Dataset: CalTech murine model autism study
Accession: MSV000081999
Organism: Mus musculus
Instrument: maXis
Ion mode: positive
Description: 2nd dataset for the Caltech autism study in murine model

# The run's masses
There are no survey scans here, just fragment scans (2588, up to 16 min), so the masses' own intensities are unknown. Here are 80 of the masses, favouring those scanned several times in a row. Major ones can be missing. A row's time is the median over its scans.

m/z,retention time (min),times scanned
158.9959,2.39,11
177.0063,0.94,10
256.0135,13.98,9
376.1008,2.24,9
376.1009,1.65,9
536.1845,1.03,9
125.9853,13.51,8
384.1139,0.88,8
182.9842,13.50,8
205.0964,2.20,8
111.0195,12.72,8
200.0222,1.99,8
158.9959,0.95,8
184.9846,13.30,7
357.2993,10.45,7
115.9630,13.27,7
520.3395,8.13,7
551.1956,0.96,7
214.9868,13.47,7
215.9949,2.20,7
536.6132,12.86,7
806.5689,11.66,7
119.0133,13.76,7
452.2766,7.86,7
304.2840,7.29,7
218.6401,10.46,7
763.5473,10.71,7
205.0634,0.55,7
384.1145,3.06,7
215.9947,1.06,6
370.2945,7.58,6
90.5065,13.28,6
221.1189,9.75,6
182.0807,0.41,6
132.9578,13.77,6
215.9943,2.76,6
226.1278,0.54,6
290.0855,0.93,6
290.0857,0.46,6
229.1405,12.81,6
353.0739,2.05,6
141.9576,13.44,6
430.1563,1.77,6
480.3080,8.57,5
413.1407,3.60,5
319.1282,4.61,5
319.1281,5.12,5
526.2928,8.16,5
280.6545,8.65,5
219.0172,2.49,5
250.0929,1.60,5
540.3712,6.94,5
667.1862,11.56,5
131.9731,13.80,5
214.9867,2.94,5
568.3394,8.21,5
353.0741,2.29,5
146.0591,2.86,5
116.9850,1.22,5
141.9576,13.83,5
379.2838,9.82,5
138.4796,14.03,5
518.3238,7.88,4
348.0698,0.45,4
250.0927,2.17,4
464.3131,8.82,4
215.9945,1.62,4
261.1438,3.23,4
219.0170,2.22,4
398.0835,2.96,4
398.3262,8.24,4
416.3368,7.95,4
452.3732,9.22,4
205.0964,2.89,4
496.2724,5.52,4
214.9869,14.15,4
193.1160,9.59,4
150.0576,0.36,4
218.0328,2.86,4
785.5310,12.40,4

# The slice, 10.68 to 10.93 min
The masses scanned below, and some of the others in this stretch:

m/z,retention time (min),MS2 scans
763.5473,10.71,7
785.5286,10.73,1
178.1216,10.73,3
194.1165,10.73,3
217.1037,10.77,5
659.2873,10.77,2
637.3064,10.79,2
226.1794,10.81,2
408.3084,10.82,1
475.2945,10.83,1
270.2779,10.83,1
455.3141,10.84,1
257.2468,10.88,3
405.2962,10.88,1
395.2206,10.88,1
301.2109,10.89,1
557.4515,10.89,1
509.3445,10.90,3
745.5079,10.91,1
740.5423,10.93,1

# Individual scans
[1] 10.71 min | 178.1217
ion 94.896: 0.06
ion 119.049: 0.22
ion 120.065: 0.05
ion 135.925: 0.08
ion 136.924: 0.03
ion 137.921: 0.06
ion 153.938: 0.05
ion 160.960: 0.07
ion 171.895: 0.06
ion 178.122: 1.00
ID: The ion is C11H16NO+. A better scan would help confirm this.

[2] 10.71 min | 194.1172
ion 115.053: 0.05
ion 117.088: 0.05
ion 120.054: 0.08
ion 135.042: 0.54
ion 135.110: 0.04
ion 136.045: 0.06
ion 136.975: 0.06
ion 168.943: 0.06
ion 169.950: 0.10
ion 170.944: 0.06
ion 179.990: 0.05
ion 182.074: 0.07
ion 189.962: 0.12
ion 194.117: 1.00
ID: Best ion formula, uncertain: C11H16NO2+.

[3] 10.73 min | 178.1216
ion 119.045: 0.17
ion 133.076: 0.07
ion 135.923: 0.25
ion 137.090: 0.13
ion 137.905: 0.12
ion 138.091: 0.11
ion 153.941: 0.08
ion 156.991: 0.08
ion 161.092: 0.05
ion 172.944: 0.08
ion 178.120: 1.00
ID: Best ion formula, uncertain: C11H16NO+. A better scan would help confirm this.

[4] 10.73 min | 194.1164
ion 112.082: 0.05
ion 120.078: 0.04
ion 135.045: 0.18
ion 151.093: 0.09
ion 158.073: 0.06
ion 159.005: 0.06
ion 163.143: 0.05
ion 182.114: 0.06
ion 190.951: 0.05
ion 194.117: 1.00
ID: Best ion formula, uncertain: C11H16NO2+. A better scan would help confirm this.

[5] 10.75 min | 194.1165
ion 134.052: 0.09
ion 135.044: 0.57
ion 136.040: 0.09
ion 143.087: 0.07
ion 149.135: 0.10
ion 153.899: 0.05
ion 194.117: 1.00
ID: The ion is C11H16NO2+. A better scan would help confirm this. Estimated probability 0.93.
Peaks:
- 194.117 precursor
- 135.044 C8H7O2+

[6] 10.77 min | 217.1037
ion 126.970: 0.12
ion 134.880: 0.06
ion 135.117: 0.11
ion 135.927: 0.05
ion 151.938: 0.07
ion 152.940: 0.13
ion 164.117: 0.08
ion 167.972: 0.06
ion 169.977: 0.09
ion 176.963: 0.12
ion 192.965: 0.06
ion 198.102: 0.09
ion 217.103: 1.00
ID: Likely inorganic or metal-containing ion. A better scan would help confirm this. Estimated probability 0.61.

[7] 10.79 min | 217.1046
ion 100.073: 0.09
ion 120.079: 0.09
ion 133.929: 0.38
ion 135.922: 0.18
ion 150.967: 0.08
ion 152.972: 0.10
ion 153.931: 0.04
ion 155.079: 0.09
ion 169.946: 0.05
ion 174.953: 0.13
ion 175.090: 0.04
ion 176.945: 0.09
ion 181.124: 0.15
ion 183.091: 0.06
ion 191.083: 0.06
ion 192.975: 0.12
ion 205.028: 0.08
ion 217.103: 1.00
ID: Likely inorganic or metal-containing ion. A better scan would help confirm this. Estimated probability 0.76.

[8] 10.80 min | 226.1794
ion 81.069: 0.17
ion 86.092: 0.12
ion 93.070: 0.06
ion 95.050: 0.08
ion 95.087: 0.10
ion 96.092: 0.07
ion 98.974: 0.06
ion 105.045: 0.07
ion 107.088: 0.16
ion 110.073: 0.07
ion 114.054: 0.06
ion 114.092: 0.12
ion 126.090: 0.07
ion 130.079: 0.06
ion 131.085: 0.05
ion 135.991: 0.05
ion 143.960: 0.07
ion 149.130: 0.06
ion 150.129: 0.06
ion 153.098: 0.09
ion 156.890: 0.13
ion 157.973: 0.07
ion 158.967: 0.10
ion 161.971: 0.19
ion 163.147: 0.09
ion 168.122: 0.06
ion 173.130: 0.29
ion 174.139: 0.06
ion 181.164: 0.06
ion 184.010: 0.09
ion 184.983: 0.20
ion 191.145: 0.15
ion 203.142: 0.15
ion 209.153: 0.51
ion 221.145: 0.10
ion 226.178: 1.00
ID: The ion is C13H24NO2+.

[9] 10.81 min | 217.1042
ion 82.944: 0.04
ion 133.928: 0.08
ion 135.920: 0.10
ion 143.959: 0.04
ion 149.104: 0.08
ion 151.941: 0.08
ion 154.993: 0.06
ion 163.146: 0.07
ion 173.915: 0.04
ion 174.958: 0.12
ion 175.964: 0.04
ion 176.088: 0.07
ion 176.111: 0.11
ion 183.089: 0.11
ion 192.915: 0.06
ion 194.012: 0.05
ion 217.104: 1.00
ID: Likely inorganic or metal-containing ion. A better scan would help confirm this. Estimated probability 0.78.

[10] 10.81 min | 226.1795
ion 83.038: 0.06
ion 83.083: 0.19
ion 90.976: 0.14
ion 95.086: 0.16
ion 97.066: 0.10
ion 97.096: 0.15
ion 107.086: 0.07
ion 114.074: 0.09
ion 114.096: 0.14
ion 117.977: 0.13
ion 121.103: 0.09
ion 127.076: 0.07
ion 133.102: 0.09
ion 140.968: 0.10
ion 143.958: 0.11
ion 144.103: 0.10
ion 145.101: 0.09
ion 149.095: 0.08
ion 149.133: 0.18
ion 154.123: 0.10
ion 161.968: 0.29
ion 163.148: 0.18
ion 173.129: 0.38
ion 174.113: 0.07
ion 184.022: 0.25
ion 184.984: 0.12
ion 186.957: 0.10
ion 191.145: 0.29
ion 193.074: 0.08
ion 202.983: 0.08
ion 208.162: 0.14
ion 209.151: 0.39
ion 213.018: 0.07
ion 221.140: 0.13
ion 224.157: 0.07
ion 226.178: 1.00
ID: Best ion formula, uncertain: C13H24NO2+.

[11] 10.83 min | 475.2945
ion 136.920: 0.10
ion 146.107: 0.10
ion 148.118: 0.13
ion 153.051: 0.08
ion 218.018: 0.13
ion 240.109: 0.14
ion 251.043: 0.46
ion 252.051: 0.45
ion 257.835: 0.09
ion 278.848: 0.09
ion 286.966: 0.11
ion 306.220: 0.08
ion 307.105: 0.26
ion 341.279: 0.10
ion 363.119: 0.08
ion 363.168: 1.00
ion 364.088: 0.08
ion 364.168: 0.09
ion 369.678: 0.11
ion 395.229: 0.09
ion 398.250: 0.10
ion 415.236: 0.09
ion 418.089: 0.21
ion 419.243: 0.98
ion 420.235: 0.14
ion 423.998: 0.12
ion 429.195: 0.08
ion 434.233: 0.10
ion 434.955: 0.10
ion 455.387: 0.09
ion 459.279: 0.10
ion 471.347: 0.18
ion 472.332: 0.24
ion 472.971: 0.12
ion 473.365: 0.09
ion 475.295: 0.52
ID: Best ion formula, uncertain: C30H39N2O3+. Estimated probability 0.53.
Peaks:
- 475.295 precursor
- 419.243 C27H33NO3+•
- 415.236 C27H31N2O2+
- 395.229 C24H31N2O3+
- 363.168 C22H23N2O3+
- 307.105 C18H15N2O3+
- 306.220 C22H28N+
- 252.051 C14H8N2O3+•
- 146.107 C11H14+•

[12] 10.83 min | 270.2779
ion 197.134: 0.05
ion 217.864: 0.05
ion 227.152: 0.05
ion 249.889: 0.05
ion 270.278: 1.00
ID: Best ion formula, uncertain: C17H36NO+. A better scan would help confirm this.

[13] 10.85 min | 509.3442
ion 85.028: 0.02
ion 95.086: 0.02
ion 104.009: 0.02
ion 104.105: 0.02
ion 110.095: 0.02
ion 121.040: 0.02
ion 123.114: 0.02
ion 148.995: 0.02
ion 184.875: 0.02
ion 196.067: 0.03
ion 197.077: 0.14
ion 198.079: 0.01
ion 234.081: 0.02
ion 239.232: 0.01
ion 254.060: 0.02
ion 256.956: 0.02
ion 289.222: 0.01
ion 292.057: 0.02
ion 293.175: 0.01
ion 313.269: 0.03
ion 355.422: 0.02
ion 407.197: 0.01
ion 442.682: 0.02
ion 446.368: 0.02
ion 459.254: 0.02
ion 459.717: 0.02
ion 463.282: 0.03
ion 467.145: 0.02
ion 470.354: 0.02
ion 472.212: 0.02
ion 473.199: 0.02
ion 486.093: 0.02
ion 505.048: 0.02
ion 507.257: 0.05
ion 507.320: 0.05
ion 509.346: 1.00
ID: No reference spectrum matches. No confident formula. Low-mass fragments fit 95.086 C7H11+, 85.028 C4H5O2+.

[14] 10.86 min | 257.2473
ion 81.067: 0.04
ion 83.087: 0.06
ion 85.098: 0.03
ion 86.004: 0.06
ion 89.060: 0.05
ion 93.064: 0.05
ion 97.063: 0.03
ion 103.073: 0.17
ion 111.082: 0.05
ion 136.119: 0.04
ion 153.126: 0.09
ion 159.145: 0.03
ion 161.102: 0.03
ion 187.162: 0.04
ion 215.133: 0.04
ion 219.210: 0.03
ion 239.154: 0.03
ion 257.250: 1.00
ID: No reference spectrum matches. No confident formula. Low-mass fragments fit 89.060 C4H9O2+. Possible markers: 89.060 (polyethylene glycol unit).

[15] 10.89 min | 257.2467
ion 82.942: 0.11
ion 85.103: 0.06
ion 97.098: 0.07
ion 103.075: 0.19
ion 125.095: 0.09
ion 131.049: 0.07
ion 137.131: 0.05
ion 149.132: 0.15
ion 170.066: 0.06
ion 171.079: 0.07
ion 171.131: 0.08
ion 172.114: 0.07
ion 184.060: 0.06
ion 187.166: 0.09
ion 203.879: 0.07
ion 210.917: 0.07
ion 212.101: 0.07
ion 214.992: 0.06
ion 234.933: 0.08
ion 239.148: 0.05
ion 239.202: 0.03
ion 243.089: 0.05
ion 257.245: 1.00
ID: Likely formula C16H32O2 ([M+H]+, ion C16H33O2+).

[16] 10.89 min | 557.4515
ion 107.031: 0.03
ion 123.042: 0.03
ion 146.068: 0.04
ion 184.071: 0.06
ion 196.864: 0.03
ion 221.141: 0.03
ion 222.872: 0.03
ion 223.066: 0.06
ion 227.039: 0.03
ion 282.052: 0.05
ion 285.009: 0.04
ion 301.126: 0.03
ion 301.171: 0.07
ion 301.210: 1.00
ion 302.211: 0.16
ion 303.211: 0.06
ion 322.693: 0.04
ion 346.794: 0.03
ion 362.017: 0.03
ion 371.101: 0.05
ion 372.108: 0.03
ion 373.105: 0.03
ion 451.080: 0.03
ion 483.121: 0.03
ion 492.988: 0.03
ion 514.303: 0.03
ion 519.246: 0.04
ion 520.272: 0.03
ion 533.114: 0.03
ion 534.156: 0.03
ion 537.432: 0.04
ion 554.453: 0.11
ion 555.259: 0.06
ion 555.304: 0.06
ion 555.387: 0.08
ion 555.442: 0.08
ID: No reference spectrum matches. Tentative formulas, best first: C31H61N2O6+ 0.09.

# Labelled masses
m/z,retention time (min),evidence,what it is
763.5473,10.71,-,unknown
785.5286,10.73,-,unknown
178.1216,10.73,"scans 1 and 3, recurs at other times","probably C11H16NO+ (perhaps background, or a peak's tail)"
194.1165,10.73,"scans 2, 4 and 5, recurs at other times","tentatively C11H16NO2+ (perhaps background, or a peak's tail)"
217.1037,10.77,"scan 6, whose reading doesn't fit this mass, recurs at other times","unknown (perhaps background, or a peak's tail)"
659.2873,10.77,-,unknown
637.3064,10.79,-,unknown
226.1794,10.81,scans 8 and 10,probably C13H24NO2+
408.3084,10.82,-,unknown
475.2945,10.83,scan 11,tentatively C30H39N2O3+
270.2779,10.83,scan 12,tentatively C17H36NO+
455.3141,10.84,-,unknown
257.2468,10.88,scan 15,probably C16H32O2 [M+H]+
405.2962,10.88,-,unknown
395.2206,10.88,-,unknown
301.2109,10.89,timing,probably [M+2Na-H]+ of the molecule that gives 257.2468 (C16H32O2)
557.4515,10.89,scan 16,unknown
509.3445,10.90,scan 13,unknown
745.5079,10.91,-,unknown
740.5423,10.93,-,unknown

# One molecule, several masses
- At 10.88 min, 2 masses probably come from one molecule, C16H32O2: 257.2468 [M+H]+ and 301.2109 [M+2Na-H]+.